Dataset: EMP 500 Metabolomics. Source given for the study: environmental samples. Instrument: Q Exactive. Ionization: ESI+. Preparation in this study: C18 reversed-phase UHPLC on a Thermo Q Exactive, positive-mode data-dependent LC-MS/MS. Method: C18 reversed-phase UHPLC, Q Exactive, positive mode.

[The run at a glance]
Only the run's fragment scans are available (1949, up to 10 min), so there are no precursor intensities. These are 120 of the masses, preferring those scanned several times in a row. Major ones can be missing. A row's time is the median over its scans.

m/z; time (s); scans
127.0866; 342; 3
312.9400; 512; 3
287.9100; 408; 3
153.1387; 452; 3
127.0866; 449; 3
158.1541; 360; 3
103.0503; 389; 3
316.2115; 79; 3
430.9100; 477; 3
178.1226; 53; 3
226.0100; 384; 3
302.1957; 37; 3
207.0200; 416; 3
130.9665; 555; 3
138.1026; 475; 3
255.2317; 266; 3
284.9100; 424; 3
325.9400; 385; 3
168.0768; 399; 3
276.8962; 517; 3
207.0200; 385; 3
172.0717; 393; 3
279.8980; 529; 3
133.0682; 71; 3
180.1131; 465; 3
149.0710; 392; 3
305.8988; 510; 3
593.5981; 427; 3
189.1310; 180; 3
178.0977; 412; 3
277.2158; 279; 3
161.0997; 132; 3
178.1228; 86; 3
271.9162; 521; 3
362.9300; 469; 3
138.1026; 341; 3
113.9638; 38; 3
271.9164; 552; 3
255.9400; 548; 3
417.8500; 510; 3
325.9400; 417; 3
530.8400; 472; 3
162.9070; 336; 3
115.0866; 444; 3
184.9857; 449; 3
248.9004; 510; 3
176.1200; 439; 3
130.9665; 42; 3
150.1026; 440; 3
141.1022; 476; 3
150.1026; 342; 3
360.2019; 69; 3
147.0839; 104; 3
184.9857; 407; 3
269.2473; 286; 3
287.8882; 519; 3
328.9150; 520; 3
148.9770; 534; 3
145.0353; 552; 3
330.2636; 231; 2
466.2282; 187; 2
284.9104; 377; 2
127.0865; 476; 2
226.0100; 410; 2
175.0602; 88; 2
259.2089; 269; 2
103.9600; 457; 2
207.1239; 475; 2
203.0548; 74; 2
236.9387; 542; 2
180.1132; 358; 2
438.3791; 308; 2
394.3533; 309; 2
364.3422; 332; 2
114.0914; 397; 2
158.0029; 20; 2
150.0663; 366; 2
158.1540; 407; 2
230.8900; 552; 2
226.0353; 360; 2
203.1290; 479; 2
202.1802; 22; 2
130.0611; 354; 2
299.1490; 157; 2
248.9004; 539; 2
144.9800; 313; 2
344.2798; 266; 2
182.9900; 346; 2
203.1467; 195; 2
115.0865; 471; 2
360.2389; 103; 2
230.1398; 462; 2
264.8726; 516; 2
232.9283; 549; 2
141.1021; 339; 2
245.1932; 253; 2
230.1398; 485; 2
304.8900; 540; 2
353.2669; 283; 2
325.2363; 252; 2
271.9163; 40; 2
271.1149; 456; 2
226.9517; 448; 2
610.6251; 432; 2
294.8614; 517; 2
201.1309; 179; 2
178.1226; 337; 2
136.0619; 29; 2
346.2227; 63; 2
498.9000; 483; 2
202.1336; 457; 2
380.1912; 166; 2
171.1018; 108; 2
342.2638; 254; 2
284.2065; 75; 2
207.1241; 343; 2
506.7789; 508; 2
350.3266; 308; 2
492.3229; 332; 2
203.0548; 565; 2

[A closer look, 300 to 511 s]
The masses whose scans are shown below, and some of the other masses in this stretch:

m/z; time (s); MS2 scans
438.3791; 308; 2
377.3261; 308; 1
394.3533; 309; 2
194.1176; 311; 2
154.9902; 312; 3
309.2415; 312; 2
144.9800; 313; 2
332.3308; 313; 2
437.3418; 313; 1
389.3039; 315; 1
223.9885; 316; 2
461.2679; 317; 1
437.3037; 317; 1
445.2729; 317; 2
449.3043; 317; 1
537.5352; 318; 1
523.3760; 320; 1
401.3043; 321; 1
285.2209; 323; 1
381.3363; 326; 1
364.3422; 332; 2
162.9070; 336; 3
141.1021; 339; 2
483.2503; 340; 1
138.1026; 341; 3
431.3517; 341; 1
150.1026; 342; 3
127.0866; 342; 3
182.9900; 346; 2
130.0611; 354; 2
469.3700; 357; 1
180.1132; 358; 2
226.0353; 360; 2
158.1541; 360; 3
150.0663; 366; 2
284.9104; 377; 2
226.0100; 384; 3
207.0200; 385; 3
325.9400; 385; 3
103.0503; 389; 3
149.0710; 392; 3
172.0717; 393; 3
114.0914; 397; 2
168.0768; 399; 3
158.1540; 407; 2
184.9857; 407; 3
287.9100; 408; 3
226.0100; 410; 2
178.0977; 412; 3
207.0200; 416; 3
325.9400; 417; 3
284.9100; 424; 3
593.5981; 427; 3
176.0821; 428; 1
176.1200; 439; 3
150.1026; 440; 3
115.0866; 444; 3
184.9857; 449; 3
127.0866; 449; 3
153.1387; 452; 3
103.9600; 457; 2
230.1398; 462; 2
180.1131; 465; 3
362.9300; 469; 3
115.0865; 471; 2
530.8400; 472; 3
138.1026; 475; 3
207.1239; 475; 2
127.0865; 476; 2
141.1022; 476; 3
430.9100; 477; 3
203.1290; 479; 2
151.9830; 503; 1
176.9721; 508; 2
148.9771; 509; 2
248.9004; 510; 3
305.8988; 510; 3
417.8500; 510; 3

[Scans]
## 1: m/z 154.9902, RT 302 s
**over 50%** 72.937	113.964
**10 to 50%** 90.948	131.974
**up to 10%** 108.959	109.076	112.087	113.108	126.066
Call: Reads as inorganic or metal-containing ion.

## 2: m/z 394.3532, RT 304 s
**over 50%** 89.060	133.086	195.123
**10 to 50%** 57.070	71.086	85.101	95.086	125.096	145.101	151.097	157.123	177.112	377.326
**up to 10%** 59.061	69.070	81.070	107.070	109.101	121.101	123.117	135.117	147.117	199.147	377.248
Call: Likely formula C21H44O5 ([M+NH4]+, ion C21H48NO5+). Class: Organooxygen compounds.
Peak assignments:
  57.070 C4H9+
  69.070 C5H9+
  71.086 C5H11+
  81.070 C6H9+
  85.101 C6H13+
  95.086 C7H11+
  107.070 C4H11O3+
  109.101 C8H13+
  121.101 C9H13+
  123.117 C9H15+
  125.096 C8H13O+
  135.117 C10H15+
  145.101 C11H13+
  147.117 C11H15+
  151.097 C6H15O4+
  157.123 C9H17O2+
  195.123 C8H19O5+
  377.326 C21H45O5+

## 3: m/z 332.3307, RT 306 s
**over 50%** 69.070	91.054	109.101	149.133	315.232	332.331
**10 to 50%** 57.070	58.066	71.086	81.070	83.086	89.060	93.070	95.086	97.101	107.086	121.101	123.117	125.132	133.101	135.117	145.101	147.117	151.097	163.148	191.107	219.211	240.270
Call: Composition C23H42N+; not identified further.
Peak assignments:
  57.070 C4H9+
  58.066 C3H8N+
  69.070 C5H9+
  71.086 C5H11+
  81.070 C6H9+
  83.086 C6H11+
  91.054 C7H7+
  93.070 C7H9+
  95.086 C7H11+
  97.101 C7H13+
  107.086 C8H11+
  109.101 C8H13+
  121.101 C9H13+
  123.117 C9H15+
  125.132 C9H17+
  133.101 C10H13+
  135.117 C10H15+
  145.101 C11H13+
  147.117 C11H15+
  149.133 C11H17+
  163.148 C12H19+
  219.211 C16H27+
  240.270 C16H34N+
  332.331 precursor

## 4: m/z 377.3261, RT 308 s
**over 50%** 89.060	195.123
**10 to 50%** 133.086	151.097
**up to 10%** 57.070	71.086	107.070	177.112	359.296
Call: Comes out with scan 2, and the two masses fit one molecule, C21H44O5, as [M+NH4]+ there and [M+H]+ here. Tentatively 2-[2-[2-(2-tridecoxyethoxy)ethoxy]ethoxy]ethanol, CCCCCCCCCCCCCOCCOCCOCCOCCO or a related isomer (C21H44O5, [M+H]+). Class: Organooxygen compounds.
Peak assignments:
  57.070 C4H9+
  71.086 C5H11+
  107.070 C4H11O3+
  151.097 C6H15O4+
  195.123 C8H19O5+

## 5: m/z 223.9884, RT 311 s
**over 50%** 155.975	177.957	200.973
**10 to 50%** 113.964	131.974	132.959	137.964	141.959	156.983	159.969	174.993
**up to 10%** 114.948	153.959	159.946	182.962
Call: Reads as inorganic or metal-containing ion.

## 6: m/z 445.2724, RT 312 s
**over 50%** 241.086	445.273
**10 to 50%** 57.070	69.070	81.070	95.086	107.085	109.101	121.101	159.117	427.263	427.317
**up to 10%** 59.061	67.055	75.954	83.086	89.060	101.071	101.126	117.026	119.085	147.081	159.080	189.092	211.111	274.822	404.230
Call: Tentative composition C28H38NaO3+. This ion alone may not settle the call.
Peak assignments:
  57.070 C4H9+
  67.055 C5H7+
  69.070 C5H9+
  81.070 C6H9+
  83.086 C6H11+
  95.086 C7H11+
  107.085 C8H11+
  109.101 C8H13+
  119.085 C9H11+
  121.101 C9H13+
  147.081 C10H11O+
  159.080 C11H11O+
  159.117 C12H15+
  189.092 C12H13O2+
  211.111 C15H15O+
  241.086 C15H13O3+
  427.263 C28H36NaO2+
  445.273 precursor

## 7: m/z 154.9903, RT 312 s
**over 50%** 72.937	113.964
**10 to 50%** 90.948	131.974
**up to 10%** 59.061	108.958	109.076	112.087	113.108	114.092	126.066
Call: Reads as inorganic or metal-containing ion.

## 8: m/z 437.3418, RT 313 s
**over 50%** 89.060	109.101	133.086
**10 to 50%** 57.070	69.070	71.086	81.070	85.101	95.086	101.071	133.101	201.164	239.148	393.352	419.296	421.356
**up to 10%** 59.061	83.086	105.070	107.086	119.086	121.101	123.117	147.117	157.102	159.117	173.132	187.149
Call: Composition C30H45O2+; not identified further. Class: Prenol lipids.
Peak assignments:
  57.070 C4H9+
  69.070 C5H9+
  71.086 C5H11+
  81.070 C6H9+
  83.086 C6H11+
  85.101 C6H13+
  95.086 C7H11+
  105.070 C8H9+
  107.086 C8H11+
  109.101 C8H13+
  119.086 C9H11+
  121.101 C9H13+
  123.117 C9H15+
  133.101 C10H13+
  147.117 C11H15+
  157.102 C12H13+
  159.117 C12H15+
  173.132 C13H17+
  187.149 C14H19+
  201.164 C15H21+
  393.352 C29H45+

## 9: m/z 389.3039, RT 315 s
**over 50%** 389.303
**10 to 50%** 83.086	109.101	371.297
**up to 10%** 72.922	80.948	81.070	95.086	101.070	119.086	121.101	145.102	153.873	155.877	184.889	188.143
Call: Tentative composition C25H41O3+.
Candidates for C25H40O3 [M+H]+, with the chance of each:
  16,17-dihydroophiobolin H, CC(C)=CCCC(C)C1CCC2(C)CC3C4C(=CCC12)COC4(O)CC3(C)O (10%)
  other (90%)
Peak assignments:
  81.070 C6H9+
  83.086 C6H11+
  95.086 C7H11+
  109.101 C8H13+
  119.086 C9H11+
  121.101 C9H13+
  145.102 C11H13+
  371.297 C25H39O2+
  389.303 precursor

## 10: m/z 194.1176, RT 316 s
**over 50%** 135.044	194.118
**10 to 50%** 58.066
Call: Likely formula C11H16NO2 ([M]+, ion C11H16NO2+).
Candidates for C11H16NO2 [M]+, with the chance of each:
  (4-carboxyphenyl)methyl-trimethylazanium, C[N+](C)(C)Cc1ccc(C(=O)O)cc1 (57%)
  (3-carboxyphenyl)methyl-trimethylazanium, C[N+](C)(C)Cc1cccc(C(=O)O)c1 (6%)
  other (37%)
Peak assignments:
  58.066 C3H8N+
  135.044 C8H7O2+
  194.118 precursor

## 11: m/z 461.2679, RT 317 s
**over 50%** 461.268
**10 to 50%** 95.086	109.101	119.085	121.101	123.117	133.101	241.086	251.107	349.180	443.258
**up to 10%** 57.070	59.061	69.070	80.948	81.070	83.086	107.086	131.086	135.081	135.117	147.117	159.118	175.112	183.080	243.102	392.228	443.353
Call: Tentative composition C30H37O4+.
Peak assignments:
  57.070 C4H9+
  69.070 C5H9+
  81.070 C6H9+
  83.086 C6H11+
  95.086 C7H11+
  107.086 C8H11+
  109.101 C8H13+
  119.085 C9H11+
  121.101 C9H13+
  123.117 C9H15+
  131.086 C10H11+
  133.101 C10H13+
  135.081 C9H11O+
  135.117 C10H15+
  147.117 C11H15+
  159.118 C12H15+
  175.112 C12H15O+
  183.080 C13H11O+
  241.086 C15H13O3+
  243.102 C15H15O3+
  251.107 C17H15O2+
  349.180 C23H25O3+
  443.258 C30H35O3+
  461.268 precursor

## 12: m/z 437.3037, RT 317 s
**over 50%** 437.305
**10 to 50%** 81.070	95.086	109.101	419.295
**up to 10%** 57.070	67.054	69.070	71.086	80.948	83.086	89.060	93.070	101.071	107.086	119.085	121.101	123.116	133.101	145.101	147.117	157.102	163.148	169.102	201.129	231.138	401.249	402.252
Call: Tentative composition C29H41O3+.
Peak assignments:
  57.070 C4H9+
  67.054 C5H7+
  69.070 C5H9+
  71.086 C5H11+
  81.070 C6H9+
  83.086 C6H11+
  93.070 C7H9+
  95.086 C7H11+
  107.086 C8H11+
  109.101 C8H13+
  119.085 C9H11+
  121.101 C9H13+
  123.116 C9H15+
  133.101 C10H13+
  145.101 C11H13+
  147.117 C11H15+
  157.102 C12H13+
  163.148 C12H19+
  169.102 C13H13+
  231.138 C15H19O2+
  419.295 C29H39O2+
  437.305 precursor

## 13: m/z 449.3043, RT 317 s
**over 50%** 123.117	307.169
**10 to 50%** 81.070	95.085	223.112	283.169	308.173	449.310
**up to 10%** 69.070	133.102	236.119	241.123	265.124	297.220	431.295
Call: Tentative composition C30H41O3+.
Peak assignments:
  69.070 C5H9+
  81.070 C6H9+
  95.085 C7H11+
  123.117 C9H15+
  133.102 C10H13+
  223.112 C16H15O+
  241.123 C16H17O2+
  265.124 C18H17O2+
  283.169 C19H23O2+
  297.220 C21H29O+
  307.169 C21H23O2+
  431.295 C30H39O2+
  449.310 precursor

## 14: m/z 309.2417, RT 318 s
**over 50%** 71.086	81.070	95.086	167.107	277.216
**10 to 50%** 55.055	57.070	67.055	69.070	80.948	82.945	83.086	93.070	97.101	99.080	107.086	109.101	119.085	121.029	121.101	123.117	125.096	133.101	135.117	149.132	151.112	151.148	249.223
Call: A weak lead: FA 18:3;O methyl ester, C19H32O3, [M+H]+.
Peak assignments:
  55.055 C4H7+
  57.070 C4H9+
  67.055 C5H7+
  69.070 C5H9+
  71.086 C5H11+
  81.070 C6H9+
  83.086 C6H11+
  93.070 C7H9+
  95.086 C7H11+
  97.101 C7H13+
  99.080 C6H11O+
  107.086 C8H11+
  109.101 C8H13+
  119.085 C9H11+
  121.029 C7H5O2+
  121.101 C9H13+
  123.117 C9H15+
  125.096 C8H13O+
  133.101 C10H13+
  135.117 C10H15+
  149.132 C11H17+
  151.112 C10H15O+
  151.148 C11H19+
  167.107 C10H15O2+
  249.223 C17H29O+
  277.216 C18H29O2+

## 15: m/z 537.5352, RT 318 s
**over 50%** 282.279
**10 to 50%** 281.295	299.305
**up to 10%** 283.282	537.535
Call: Tentatively N-[2-(hexadecanoylamino)ethyl]hexadecanamide, CCCCCCCCCCCCCCCC(=O)NCCNC(=O)CCCCCCCCCCCCCCC or a related isomer (C34H68N2O2, [M+H]+). Class: Fatty Acyls.
Peak assignments:
  281.295 C18H37N2+
  282.279 C18H36NO+
  299.305 C18H39N2O+
  537.535 precursor

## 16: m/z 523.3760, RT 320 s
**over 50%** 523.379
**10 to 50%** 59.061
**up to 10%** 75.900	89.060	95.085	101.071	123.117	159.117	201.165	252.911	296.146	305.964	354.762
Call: Tentative composition C32H52NaO4+. This ion alone may not settle the call.

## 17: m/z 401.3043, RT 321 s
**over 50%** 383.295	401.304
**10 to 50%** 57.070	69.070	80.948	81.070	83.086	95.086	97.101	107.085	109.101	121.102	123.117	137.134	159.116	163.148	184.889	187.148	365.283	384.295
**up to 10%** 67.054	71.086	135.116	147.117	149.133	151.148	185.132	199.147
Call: Composition C26H41O3+; not identified further.
Peak assignments:
  57.070 C4H9+
  67.054 C5H7+
  69.070 C5H9+
  71.086 C5H11+
  81.070 C6H9+
  83.086 C6H11+
  95.086 C7H11+
  97.101 C7H13+
  107.085 C8H11+
  109.101 C8H13+
  121.102 C9H13+
  123.117 C9H15+
  135.116 C10H15+
  147.117 C11H15+
  149.133 C11H17+
  151.148 C11H19+
  159.116 C12H15+
  163.148 C12H19+
  185.132 C14H17+
  187.148 C14H19+
  365.283 C26H37O+
  383.295 C26H39O2+
  401.304 precursor

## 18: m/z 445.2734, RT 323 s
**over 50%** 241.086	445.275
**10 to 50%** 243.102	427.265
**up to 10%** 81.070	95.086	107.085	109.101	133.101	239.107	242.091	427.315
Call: Tentative composition C30H37O3+.
Candidates for C30H36O3 [M+H]+, with the chance of each:
  CC(C)=CCCC(C)=CCCC(C)=CCOc1ccc(C(=O)C=Cc2ccccc2)c(O)c1 (29%)
  CC(C)=CCCC(C)=CCCC(C)=CCOc1ccc(C=CC(=O)c2ccccc2)c(O)c1 (13%)
  other (58%)
Peak assignments:
  81.070 C6H9+
  95.086 C7H11+
  107.085 C8H11+
  109.101 C8H13+
  133.101 C10H13+
  239.107 C16H15O2+
  241.086 C15H13O3+
  243.102 C15H15O3+
  427.265 C30H35O2+
  445.275 precursor

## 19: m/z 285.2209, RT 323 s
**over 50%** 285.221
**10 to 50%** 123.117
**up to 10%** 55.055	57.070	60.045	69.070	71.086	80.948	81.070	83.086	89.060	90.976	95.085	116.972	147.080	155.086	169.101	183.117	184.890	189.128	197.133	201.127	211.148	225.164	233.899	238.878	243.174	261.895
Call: Likely formula C20H28O ([M+H]+, ion C20H29O+). Class: Prenol lipids.
Candidates for C20H28O [M+H]+, with the chance of each:
  7-Dehydroabietanone, CC(C)c1ccc2c(c1)C(=O)CC1C(C)(C)CCCC21C (49%)
  other (51%)
Peak assignments:
  55.055 C4H7+
  57.070 C4H9+
  69.070 C5H9+
  71.086 C5H11+
  81.070 C6H9+
  83.086 C6H11+
  95.085 C7H11+
  123.117 C9H15+
  147.080 C10H11O+
  155.086 C12H11+
  169.101 C13H13+
  183.117 C14H15+
  189.128 C13H17O+
  197.133 C15H17+
  201.127 C14H17O+
  211.148 C16H19+
  225.164 C17H21+
  243.174 C17H23O+
  285.221 precursor

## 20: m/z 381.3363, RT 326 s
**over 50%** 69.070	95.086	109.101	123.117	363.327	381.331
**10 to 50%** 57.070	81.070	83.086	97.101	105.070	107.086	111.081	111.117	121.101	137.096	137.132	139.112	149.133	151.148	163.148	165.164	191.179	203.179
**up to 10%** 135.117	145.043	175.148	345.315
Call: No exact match. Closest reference: FA 22:1 ([M+H]+ 339.3258), shifted by +42.0106 (+C2H2O). So [M+H]+ of C24H44O3. The link is tentative.
Peak assignments:
  57.070 C4H9+
  69.070 C5H9+
  81.070 C6H9+
  83.086 C6H11+
  95.086 C7H11+
  97.101 C7H13+
  107.086 C8H11+
  109.101 C8H13+
  111.081 C7H11O+
  111.117 C8H15+
  121.101 C9H13+
  123.117 C9H15+
  135.117 C10H15+
  137.096 C9H13O+
  137.132 C10H17+
  139.112 C9H15O+
  149.133 C11H17+
  151.148 C11H19+
  163.148 C12H19+
  165.164 C12H21+
  191.179 C14H23+
  345.315 C24H41O+
  363.327 C24H43O2+

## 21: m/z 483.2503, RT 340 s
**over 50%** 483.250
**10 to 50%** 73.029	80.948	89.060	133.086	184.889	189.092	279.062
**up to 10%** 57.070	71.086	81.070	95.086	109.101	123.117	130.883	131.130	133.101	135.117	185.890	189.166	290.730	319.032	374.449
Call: Small ions: 135.117 C10H15+, 133.101 C10H13+, 123.117 C9H15+, 109.101 C8H13+, 95.086 C7H11+, 89.060 C4H9O2+, 81.070 C6H9+, 73.029 C3H5O2+, 71.086 C5H11+, 57.070 C4H9+. Possible markers: 89.060 (polyethylene glycol unit).

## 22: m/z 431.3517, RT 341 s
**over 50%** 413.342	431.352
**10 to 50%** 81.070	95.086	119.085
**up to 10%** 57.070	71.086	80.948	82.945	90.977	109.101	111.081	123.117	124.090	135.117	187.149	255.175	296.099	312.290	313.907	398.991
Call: Composition C28H47O3+; not identified further.
Peak assignments:
  57.070 C4H9+
  71.086 C5H11+
  81.070 C6H9+
  95.086 C7H11+
  109.101 C8H13+
  111.081 C7H11O+
  119.085 C9H11+
  123.117 C9H15+
  135.117 C10H15+
  187.149 C14H19+
  413.342 C28H45O2+
  431.352 precursor

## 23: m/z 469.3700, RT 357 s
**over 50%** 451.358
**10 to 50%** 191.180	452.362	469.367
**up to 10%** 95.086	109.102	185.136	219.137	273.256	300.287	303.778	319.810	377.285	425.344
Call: Tentative composition C31H49O3+. A better scan would help confirm this.
Peak assignments:
  95.086 C7H11+
  109.102 C8H13+
  191.180 C14H23+
  219.137 C14H19O2+
  425.344 C29H45O2+
  451.358 C31H47O2+
  469.367 precursor

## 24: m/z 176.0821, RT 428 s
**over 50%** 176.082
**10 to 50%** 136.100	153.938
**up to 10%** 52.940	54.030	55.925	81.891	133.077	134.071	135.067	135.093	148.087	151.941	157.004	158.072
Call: Tentative composition C9H10N3O+.

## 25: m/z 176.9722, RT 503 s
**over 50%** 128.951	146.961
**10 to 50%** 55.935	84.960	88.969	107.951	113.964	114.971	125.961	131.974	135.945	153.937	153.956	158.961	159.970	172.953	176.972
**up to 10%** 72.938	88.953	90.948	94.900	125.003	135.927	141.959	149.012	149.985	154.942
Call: Reads as inorganic or metal-containing ion.

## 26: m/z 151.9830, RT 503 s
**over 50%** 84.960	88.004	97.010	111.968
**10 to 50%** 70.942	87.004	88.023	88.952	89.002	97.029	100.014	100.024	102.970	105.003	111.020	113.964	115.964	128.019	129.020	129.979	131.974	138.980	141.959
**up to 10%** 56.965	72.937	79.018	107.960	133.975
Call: Reads as inorganic or metal-containing ion. A better scan would help confirm this.

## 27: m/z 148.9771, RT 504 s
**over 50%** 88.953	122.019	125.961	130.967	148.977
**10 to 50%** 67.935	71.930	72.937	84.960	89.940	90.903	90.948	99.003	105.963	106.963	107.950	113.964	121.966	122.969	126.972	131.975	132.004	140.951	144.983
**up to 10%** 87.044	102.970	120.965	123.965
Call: Reads as inorganic or metal-containing ion.

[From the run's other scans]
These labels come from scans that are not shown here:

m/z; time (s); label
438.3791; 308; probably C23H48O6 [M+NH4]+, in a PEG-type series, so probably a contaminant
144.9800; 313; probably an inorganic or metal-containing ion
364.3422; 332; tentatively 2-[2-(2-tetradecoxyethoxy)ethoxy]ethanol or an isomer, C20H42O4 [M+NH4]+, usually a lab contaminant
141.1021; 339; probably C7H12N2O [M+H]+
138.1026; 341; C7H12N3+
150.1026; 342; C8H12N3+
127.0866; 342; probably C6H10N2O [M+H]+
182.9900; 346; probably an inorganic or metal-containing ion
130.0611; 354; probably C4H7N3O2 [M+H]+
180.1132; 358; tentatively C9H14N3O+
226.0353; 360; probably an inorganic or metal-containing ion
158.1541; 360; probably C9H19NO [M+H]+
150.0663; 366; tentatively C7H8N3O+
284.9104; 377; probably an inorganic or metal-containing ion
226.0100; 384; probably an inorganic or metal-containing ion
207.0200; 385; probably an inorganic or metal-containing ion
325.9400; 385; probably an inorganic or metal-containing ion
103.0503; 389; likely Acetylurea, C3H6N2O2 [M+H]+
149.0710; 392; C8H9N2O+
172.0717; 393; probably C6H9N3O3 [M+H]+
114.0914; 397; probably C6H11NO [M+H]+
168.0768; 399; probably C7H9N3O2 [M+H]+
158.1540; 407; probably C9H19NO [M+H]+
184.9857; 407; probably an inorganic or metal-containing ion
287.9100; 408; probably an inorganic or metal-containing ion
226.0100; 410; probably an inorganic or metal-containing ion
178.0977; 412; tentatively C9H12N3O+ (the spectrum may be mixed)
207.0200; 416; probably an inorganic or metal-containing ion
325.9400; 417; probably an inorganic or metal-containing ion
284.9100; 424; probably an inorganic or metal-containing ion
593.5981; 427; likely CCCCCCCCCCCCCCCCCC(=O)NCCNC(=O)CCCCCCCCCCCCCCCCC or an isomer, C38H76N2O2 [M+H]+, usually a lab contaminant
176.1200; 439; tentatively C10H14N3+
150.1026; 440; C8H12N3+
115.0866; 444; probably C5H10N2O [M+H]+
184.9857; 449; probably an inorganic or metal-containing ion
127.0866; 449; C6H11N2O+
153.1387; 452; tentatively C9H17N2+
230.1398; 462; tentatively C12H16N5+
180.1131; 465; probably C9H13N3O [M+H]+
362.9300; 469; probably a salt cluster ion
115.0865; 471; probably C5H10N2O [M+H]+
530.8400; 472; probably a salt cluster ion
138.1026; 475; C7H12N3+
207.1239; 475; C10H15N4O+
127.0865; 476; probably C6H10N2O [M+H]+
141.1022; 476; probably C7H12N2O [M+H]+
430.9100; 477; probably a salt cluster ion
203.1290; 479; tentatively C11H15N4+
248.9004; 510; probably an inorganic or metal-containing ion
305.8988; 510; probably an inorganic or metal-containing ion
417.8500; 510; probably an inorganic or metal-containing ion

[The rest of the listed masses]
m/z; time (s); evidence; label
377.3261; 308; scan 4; tentatively 2-[2-[2-(2-tridecoxyethoxy)ethoxy]ethoxy]ethanol or an isomer, C21H44O5 [M+H]+, usually a lab contaminant
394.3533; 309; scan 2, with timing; probably [M+NH4]+ of the molecule that gives 377.3261 (C21H44O5), usually a lab contaminant
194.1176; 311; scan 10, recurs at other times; probably C11H16NO2 [M]+ (perhaps background, or a peak's tail)
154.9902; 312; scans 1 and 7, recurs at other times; probably an inorganic or metal-containing ion (perhaps background, or a peak's tail)
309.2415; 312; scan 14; tentatively FA 18:3;O methyl ester, C19H32O3 [M+H]+
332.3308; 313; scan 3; C23H42N+
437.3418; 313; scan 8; C30H45O2+
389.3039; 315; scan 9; tentatively C25H41O3+
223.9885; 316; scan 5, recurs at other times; probably an inorganic or metal-containing ion (perhaps background, or a peak's tail)
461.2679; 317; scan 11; tentatively C30H37O4+
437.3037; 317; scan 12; tentatively C29H41O3+
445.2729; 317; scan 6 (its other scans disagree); tentatively C28H38NaO3+
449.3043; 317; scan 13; tentatively C30H41O3+
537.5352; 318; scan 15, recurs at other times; tentatively N-[2-(hexadecanoylamino)ethyl]hexadecanamide or an isomer, C34H68N2O2 [M+H]+, usually a lab contaminant (perhaps background, or a peak's tail)
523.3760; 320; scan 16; tentatively C32H52NaO4+
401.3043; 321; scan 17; C26H41O3+
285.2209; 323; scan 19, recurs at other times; probably C20H28O [M+H]+ (perhaps background, or a peak's tail)
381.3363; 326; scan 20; probably C24H44O3 [M+H]+
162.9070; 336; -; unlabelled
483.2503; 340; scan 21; unlabelled
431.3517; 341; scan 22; C28H47O3+
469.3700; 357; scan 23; tentatively C31H49O3+
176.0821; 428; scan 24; tentatively C9H10N3O+
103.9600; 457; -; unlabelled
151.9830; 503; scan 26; probably an inorganic or metal-containing ion
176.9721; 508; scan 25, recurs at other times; probably an inorganic or metal-containing ion (perhaps background, or a peak's tail)
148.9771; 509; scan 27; probably an inorganic or metal-containing ion

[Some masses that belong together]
- At 308 s, 2 masses probably come from one molecule, tentatively 2-[2-[2-(2-tridecoxyethoxy)ethoxy]ethoxy]ethanol or an isomer (C21H44O5), usually a lab contaminant: 377.3261 [M+H]+ and 394.3533 [M+NH4]+.